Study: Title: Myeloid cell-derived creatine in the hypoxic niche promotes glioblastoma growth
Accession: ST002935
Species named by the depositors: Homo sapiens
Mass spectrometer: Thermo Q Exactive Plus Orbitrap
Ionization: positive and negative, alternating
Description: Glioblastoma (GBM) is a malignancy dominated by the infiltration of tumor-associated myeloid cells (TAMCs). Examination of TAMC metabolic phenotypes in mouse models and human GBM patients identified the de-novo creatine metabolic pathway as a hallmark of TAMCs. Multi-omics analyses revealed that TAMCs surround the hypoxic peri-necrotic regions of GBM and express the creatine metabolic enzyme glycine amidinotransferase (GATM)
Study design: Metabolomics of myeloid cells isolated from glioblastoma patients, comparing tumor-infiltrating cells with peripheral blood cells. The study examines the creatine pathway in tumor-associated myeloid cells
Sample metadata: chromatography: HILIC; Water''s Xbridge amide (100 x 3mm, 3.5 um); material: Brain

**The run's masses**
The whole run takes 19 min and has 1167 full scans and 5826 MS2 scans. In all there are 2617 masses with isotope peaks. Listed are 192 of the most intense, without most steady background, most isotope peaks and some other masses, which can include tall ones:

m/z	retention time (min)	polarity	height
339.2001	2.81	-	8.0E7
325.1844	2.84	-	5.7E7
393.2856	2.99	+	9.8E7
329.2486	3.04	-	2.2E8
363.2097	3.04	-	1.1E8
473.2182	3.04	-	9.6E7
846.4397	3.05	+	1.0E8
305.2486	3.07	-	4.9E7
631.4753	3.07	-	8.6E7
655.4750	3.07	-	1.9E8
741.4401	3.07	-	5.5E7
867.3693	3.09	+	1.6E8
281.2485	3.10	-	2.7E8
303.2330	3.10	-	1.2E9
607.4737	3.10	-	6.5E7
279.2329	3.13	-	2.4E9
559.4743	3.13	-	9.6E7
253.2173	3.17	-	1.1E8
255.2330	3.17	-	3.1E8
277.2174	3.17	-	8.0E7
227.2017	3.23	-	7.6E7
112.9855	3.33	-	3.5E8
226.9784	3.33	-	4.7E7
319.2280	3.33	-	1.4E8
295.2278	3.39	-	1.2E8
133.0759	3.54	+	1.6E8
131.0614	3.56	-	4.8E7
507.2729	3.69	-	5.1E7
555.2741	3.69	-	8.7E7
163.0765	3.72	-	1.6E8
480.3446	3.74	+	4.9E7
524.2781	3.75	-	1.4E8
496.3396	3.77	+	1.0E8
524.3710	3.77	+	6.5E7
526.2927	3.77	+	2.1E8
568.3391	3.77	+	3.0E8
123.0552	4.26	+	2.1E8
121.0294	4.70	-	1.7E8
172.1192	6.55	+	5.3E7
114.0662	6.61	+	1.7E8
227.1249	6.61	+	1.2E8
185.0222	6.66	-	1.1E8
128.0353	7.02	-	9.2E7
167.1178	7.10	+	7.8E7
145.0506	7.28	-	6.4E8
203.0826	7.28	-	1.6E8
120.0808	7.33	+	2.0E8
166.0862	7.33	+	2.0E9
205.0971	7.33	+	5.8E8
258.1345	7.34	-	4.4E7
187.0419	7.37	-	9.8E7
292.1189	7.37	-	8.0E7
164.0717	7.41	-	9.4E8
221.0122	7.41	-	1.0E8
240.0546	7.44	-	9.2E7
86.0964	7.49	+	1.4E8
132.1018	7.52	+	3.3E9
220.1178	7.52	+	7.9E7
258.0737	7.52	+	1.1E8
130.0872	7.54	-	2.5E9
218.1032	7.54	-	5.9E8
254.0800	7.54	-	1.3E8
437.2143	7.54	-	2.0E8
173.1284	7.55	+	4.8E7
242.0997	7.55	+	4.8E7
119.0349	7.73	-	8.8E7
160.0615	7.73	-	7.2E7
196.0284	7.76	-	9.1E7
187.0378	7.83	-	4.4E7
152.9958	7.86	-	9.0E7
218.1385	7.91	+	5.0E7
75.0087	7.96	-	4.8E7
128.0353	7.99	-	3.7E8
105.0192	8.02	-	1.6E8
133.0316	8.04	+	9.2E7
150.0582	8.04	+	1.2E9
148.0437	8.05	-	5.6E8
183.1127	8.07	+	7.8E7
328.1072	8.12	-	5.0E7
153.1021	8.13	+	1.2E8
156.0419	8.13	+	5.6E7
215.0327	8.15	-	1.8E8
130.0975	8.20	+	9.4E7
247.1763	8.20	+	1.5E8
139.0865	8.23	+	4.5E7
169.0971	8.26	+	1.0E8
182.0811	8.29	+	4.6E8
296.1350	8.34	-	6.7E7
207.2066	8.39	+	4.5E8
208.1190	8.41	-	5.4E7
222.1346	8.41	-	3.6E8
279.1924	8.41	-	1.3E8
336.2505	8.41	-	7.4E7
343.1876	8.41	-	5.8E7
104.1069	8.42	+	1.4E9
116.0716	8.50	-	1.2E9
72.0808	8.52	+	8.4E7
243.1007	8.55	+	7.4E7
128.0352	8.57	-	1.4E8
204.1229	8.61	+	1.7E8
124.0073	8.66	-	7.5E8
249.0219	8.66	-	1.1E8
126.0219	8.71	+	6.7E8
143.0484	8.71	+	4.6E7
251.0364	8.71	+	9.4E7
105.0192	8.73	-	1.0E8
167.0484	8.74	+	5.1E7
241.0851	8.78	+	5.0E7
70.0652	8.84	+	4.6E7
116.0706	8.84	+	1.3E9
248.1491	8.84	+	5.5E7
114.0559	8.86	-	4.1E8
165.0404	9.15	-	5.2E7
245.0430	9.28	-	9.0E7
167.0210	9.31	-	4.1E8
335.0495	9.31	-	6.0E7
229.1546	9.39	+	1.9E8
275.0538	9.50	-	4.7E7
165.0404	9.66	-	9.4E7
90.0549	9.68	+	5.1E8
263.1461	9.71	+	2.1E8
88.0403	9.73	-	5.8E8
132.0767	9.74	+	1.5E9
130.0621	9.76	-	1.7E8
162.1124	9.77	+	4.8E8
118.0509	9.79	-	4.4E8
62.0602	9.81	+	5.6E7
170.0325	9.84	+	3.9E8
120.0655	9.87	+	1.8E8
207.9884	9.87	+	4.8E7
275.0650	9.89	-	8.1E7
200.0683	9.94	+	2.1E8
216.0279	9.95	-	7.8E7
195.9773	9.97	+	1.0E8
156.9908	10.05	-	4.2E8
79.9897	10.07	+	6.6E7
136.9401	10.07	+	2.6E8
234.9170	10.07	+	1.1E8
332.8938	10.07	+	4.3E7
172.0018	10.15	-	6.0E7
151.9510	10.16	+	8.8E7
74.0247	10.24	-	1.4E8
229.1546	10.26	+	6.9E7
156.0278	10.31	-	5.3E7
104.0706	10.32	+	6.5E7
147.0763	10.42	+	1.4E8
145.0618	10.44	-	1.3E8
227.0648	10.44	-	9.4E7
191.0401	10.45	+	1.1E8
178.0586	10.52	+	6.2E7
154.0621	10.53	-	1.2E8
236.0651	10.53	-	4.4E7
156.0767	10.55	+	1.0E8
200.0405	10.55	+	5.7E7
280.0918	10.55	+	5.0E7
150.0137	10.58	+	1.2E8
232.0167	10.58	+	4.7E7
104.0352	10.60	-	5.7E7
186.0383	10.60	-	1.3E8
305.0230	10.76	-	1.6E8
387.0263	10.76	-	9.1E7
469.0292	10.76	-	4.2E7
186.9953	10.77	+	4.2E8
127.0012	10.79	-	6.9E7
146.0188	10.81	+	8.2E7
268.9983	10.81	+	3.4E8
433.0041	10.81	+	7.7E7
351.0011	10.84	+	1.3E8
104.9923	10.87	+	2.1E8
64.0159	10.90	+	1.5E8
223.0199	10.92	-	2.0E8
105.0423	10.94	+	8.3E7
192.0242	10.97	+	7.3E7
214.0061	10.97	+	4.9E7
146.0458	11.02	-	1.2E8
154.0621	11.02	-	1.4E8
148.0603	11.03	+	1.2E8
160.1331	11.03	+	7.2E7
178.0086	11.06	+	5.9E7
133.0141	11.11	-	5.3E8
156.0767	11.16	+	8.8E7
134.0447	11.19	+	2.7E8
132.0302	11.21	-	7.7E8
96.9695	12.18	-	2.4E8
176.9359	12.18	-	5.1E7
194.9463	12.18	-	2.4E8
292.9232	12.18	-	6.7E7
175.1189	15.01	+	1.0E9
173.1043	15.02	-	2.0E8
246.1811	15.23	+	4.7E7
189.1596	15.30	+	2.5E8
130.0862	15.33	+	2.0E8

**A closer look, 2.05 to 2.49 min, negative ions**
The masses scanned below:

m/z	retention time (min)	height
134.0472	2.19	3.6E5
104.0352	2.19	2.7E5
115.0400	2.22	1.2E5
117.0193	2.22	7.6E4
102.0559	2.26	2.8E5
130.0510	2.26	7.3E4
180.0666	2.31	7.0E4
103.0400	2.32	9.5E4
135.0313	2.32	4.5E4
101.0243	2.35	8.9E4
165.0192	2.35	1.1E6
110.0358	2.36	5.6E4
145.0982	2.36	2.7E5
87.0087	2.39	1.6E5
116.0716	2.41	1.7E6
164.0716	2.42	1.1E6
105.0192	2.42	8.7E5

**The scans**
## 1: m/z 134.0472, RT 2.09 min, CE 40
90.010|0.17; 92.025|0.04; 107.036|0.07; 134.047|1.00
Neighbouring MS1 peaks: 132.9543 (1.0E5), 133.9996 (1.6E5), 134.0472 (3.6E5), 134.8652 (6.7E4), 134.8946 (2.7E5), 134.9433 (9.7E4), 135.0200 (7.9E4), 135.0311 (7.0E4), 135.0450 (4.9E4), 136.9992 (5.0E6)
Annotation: The ion is C5H4N5-. Estimated probability 1.00.
Peak formulas, by exact mass:
134.047 = C5H4N5- (precursor)
107.036 = C4H3N4- (loss of HCN)
92.025 = C4H2N3- (loss of CH2N2)
90.010 = C4N3- (loss of CH4N2)

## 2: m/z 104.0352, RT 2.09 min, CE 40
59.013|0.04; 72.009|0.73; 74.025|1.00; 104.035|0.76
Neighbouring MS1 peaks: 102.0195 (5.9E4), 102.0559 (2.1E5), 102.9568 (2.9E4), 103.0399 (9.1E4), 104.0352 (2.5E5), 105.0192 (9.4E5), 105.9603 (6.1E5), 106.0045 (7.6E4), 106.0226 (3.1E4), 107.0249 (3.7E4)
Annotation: Tentatively SERINE, NC(CO)C(=O)O or a related isomer (C3H7NO3, [M-H]-). Estimated probability 0.62.
Ranked candidates for C3H7NO3 [M-H]-:
SERINE, NC(CO)C(=O)O: 44%
none of these: 56%
Peak formulas, by exact mass:
104.035 = C3H6NO3- (precursor)
74.025 = C2H4NO2- (loss of CH2O)
72.009 = C2H2NO2- (loss of CH4O)
59.013 = C2H3O2- (loss of CH3NO)

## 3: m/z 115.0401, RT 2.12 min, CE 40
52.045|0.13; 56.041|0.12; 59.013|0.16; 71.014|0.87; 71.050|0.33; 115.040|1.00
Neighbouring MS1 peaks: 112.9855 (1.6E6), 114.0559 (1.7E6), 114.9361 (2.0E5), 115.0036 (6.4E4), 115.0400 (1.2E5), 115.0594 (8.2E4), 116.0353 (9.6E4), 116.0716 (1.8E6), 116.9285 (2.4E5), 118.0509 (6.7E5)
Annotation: The ion is C5H7O3-. Estimated probability 0.99.
Peak formulas, by exact mass:
115.040 = C5H7O3- (precursor)
71.050 = C4H7O- (loss of CO2)
71.014 = C3H3O2- (loss of C2H4O)
59.013 = C2H3O2- (loss of C3H4O)

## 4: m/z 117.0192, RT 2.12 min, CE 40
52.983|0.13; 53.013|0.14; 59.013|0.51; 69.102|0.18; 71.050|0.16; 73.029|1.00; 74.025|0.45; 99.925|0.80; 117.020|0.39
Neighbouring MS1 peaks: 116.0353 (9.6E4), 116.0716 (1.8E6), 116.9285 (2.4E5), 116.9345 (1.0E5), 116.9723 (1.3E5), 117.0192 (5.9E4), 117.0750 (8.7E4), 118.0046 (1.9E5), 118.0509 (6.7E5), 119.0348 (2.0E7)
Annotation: The ion is C4H5O4-. A better scan would help confirm this. The spectrum may be mixed.

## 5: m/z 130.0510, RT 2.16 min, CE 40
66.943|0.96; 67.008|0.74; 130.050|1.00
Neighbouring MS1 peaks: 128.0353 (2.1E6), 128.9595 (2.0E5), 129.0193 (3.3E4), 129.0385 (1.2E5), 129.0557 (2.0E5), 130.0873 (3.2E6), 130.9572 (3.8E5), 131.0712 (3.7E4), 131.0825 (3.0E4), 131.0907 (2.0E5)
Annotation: The ion is C5H8NO3-. A better scan would help confirm this. The spectrum may be mixed.

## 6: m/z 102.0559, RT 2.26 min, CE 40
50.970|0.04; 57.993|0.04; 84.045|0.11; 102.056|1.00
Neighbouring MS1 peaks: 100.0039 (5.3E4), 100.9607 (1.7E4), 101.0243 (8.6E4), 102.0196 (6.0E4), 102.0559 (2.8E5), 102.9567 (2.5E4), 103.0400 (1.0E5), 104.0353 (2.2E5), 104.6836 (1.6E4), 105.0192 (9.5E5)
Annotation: Ion C4H8NO2-, likely [M-H]- of C4H9NO2; structure open. Estimated probability 0.94.
Ranked candidates for C4H9NO2 [M-H]-:
gamma-Aminobutyric acid, NCCCC(=O)O: 11%
none of these: 89%
Peak formulas, by exact mass:
102.056 = C4H8NO2- (precursor)
84.045 = C4H6NO- (loss of H2O)
57.993 = CNO2- (loss of C3H8)

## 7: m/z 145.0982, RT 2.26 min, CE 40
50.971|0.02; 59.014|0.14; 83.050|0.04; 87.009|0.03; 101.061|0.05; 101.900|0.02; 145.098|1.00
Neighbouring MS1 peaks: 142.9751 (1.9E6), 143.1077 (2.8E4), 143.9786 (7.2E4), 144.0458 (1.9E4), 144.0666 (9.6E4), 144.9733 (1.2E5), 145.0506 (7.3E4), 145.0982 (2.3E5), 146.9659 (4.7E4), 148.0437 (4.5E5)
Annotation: The ion is C6H13N2O2-. Estimated probability 1.00.
Peak formulas, by exact mass:
145.098 = C6H13N2O2- (precursor)
101.061 = C5H9O2- (loss of CH4N2)
83.050 = C5H7O- (loss of CH6N2O)
59.014 = C2H3O2- (loss of C4H10N2)

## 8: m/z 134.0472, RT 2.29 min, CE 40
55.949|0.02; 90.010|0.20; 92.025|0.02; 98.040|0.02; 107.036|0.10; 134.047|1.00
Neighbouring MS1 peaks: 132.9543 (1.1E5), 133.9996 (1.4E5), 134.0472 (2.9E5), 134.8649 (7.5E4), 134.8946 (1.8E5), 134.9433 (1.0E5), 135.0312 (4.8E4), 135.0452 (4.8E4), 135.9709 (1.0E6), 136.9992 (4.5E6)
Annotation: The ion is C5H4N5-. Estimated probability 1.00.
Peak formulas, by exact mass:
134.047 = C5H4N5- (precursor)
107.036 = C4H3N4- (loss of HCN)
92.025 = C4H2N3- (loss of CH2N2)
90.010 = C4N3- (loss of CH4N2)

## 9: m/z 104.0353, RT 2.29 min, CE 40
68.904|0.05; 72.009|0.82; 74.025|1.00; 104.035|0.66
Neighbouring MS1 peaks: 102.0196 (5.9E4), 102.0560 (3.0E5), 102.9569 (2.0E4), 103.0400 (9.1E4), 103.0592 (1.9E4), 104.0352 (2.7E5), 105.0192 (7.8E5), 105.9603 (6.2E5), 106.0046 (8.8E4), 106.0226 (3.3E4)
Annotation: Ion C3H6NO3-, likely [M-H]- of C3H7NO3; structure open. Estimated probability 0.98.
Ranked candidates for C3H7NO3 [M-H]-:
SERINE, NC(CO)C(=O)O: 48%
2,3-dihydroxypropanamide, NC(=O)C(O)CO: 11%
N,2-dihydroxy-N-methylacetamide, CN(O)C(=O)CO (in silico): 3%
none of these: 38%
Peak formulas, by exact mass:
104.035 = C3H6NO3- (precursor)
74.025 = C2H4NO2- (loss of CH2O)
72.009 = C2H2NO2- (loss of CH4O)

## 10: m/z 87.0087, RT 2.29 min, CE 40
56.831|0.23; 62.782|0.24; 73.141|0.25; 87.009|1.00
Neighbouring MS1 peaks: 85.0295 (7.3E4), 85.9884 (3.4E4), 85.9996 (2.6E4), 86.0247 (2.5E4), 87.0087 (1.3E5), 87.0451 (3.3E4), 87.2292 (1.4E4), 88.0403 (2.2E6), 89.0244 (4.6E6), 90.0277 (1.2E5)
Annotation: The ion is C3H3O3-. Another ion of the same compound would help confirm this.

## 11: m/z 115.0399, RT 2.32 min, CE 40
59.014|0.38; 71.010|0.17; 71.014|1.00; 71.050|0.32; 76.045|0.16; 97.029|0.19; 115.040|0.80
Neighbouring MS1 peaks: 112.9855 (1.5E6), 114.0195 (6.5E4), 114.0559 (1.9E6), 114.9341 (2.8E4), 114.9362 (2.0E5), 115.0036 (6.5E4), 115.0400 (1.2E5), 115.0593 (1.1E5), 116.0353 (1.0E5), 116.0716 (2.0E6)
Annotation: The ion is C5H7O3-. Estimated probability 0.99.
Peak formulas, by exact mass:
115.040 = C5H7O3- (precursor)
97.029 = C5H5O2- (loss of H2O)
71.050 = C4H7O- (loss of CO2)
71.014 = C3H3O2- (loss of C2H4O)
59.014 = C2H3O2- (loss of C3H4O)

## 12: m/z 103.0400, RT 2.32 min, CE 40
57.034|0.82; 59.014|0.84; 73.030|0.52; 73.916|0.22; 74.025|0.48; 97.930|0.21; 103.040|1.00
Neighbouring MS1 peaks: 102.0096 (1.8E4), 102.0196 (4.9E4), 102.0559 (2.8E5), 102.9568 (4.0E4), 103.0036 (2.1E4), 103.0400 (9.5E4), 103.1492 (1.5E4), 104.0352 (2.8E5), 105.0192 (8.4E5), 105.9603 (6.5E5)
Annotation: The ion is C4H7O3-. Estimated probability 1.00.
Peak formulas, by exact mass:
103.040 = C4H7O3- (precursor)
73.030 = C3H5O2- (loss of CH2O)
59.014 = C2H3O2- (loss of C2H4O)
57.034 = C3H5O- (loss of CH2O2)

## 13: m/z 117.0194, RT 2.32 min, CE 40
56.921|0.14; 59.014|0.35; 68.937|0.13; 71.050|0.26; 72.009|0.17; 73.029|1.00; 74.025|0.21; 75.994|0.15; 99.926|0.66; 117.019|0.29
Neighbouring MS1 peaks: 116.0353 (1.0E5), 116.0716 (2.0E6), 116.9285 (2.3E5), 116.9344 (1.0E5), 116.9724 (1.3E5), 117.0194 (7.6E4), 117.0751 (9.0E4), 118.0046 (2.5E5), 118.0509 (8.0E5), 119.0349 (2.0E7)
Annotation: The ion is C4H5O4-. A better scan would help confirm this. The spectrum may be mixed.

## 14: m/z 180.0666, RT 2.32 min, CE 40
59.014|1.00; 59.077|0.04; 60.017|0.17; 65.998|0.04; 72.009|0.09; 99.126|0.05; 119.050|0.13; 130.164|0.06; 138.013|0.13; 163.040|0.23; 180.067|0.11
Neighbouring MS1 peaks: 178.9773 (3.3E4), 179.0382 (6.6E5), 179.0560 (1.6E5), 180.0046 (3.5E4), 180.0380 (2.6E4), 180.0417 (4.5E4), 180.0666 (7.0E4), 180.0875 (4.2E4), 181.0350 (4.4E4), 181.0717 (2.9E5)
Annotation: By mass alone: 119.050 C8H7O-, 72.009 C2H2NO2-, 59.014 C2H3O2-. The spectrum may be mixed.

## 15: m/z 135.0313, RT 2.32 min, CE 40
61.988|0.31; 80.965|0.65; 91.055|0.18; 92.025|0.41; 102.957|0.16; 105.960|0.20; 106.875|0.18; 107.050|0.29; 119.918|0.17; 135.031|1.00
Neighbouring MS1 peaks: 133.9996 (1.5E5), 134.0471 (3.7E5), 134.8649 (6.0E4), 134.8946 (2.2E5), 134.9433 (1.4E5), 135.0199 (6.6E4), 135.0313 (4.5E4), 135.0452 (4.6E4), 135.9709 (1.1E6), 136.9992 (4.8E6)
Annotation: Precursor loses HNCO to 92.025. By mass alone: 92.025 C4H2N3-. The spectrum may be mixed.

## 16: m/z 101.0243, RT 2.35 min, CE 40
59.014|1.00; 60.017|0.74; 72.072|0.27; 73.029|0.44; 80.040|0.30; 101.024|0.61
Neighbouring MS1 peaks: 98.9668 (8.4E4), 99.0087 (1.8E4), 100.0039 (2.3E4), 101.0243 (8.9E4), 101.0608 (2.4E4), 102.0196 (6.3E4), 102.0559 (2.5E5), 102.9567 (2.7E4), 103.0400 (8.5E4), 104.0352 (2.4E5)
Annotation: The ion is C4H5O3-. Estimated probability 1.00.
Peak formulas, by exact mass:
101.024 = C4H5O3- (precursor)
73.029 = C3H5O2- (loss of CO)
59.014 = C2H3O2- (loss of C2H2O)

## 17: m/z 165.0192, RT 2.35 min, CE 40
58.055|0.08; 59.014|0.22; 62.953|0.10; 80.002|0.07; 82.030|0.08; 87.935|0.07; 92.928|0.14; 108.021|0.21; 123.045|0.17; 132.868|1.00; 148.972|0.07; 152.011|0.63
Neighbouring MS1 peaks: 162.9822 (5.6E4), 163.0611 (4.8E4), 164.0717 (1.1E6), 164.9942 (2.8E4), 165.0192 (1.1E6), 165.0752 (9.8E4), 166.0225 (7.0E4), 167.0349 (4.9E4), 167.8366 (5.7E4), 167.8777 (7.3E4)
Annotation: Ion C8H5O4-, likely [M-H]- of C8H6O4; structure open. Much of the strong signal is not assigned to this ion.

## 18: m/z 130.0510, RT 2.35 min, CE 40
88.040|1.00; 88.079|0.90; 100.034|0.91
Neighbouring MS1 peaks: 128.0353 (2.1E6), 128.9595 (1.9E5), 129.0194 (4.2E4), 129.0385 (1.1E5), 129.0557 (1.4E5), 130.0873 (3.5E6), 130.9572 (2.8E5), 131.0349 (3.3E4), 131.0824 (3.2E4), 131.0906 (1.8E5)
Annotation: Ion C5H8NO3-, likely [M-H]- of C5H9NO3; structure open. The spectrum may be mixed.

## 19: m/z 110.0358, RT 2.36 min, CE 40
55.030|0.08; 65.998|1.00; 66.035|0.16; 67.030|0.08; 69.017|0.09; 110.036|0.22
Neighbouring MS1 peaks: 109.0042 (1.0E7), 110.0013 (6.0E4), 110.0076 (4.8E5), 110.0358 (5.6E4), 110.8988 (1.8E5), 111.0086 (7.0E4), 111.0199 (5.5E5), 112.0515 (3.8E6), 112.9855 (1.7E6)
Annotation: Ion C4H4N3O-, likely [M-H]- of C4H5N3O; structure open. Estimated probability 0.99.
Ranked candidates for C4H5N3O [M-H]-:
5-amino-1H-pyridazin-4-one, Nc1c[nH]ncc1=O: 6%
4-amino-1H-pyrimidin-6-one, Nc1cc(=O)[nH]cn1: 5%
none of these: 89%
Peak formulas, by exact mass:
110.036 = C4H4N3O- (precursor)
67.030 = C3H3N2- (loss of HNCO)
65.998 = C3NO- (loss of CH4N2)
55.030 = C2H3N2- (loss of C2HNO)

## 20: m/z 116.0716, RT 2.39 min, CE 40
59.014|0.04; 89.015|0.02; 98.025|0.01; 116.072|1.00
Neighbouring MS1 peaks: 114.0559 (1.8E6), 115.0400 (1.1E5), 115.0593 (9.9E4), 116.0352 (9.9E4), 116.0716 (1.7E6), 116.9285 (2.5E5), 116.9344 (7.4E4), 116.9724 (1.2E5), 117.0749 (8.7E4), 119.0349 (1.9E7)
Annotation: The ion is C5H10NO2-. Estimated probability 1.00.
Peak formulas, by exact mass:
116.072 = C5H10NO2- (precursor)
59.014 = C2H3O2- (loss of C3H7N)

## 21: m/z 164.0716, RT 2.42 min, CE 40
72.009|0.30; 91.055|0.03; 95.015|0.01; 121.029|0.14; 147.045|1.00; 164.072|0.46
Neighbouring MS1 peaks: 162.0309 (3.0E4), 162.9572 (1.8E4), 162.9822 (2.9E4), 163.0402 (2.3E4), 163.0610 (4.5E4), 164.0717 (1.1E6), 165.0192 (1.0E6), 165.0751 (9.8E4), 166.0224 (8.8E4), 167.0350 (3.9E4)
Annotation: Phenylalanine, NC(Cc1ccccc1)C(=O)O or a close isomer (C9H11NO2, [M-H]-). Estimated probability 0.95. Likely class: Carboxylic acids and derivatives.
Ranked candidates for C9H11NO2 [M-H]-:
Phenylalanine, NC(Cc1ccccc1)C(=O)O: 48%
none of these: 52%
Peak formulas, by exact mass:
164.072 = C9H10NO2- (precursor)
147.045 = C9H7O2- (loss of NH3)
121.029 = C7H5O2- (loss of C2H5N)
72.009 = C2H2NO2- (loss of C7H8)

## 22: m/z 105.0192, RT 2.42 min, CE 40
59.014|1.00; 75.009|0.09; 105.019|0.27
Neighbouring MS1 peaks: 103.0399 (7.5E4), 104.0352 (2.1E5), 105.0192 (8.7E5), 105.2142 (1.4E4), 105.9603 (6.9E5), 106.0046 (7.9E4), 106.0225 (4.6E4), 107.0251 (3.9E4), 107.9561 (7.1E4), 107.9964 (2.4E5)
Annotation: The ion is C3H5O4-. Estimated probability 1.00.
Peak formulas, by exact mass:
105.019 = C3H5O4- (precursor)
75.009 = C2H3O3- (loss of CH2O)
59.014 = C2H3O2- (loss of CH2O2)

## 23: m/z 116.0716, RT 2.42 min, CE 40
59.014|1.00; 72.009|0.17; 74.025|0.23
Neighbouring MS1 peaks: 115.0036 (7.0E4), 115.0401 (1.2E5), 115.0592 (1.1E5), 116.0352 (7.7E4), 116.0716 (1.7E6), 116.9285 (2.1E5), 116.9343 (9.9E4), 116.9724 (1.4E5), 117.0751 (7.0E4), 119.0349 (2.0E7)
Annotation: The ion is C5H10NO2-. Estimated probability 1.00.
Peak formulas, by exact mass:
74.025 = C2H4NO2- (loss of C3H6)
72.009 = C2H2NO2- (loss of C3H8)
59.014 = C2H3O2- (loss of C3H7N)

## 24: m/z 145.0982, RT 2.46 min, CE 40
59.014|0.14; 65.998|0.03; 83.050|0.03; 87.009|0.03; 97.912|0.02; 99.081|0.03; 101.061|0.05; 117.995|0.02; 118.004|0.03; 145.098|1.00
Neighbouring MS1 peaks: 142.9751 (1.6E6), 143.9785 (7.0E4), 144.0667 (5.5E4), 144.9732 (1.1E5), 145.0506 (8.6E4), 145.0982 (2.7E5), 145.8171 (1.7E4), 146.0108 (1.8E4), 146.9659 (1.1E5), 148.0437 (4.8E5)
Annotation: The ion is C6H13N2O2-. Estimated probability 1.00.
Peak formulas, by exact mass:
145.098 = C6H13N2O2- (precursor)
101.061 = C5H9O2- (loss of CH4N2)
83.050 = C5H7O- (loss of CH6N2O)
65.998 = C3NO-
59.014 = C2H3O2- (loss of C4H10N2)

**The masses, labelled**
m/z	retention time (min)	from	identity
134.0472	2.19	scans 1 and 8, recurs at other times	C5H4N5- (perhaps background, or a peak's tail)
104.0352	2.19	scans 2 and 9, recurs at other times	tentatively SERINE or an isomer, C3H7NO3 [M-H]- (perhaps background, or a peak's tail)
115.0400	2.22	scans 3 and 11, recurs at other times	C5H7O3- (perhaps background, or a peak's tail)
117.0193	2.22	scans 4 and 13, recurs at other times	probably C4H5O4- (the spectrum may be mixed) (perhaps background, or a peak's tail)
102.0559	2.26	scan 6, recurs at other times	probably C4H9NO2 [M-H]- (perhaps background, or a peak's tail)
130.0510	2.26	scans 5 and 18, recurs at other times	probably C5H9NO3 [M-H]- (the spectrum may be mixed) (perhaps background, or a peak's tail)
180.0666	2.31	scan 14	unassigned
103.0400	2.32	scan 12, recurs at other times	C4H7O3- (perhaps background, or a peak's tail)
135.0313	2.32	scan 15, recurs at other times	unassigned (perhaps background, or a peak's tail)
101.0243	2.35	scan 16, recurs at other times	C4H5O3- (perhaps background, or a peak's tail)
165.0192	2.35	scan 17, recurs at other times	probably C8H6O4 [M-H]- (the spectrum may be mixed) (perhaps background, or a peak's tail)
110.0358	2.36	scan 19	probably C4H5N3O [M-H]-
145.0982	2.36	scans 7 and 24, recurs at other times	C6H13N2O2- (perhaps background, or a peak's tail)
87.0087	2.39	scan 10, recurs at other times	probably C3H3O3- (perhaps background, or a peak's tail)
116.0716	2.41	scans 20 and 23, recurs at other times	C5H10NO2- (perhaps background, or a peak's tail)
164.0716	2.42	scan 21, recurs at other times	Phenylalanine or an isomer, C9H11NO2 [M-H]- (perhaps background, or a peak's tail)
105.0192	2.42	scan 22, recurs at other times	C3H5O4- (perhaps background, or a peak's tail)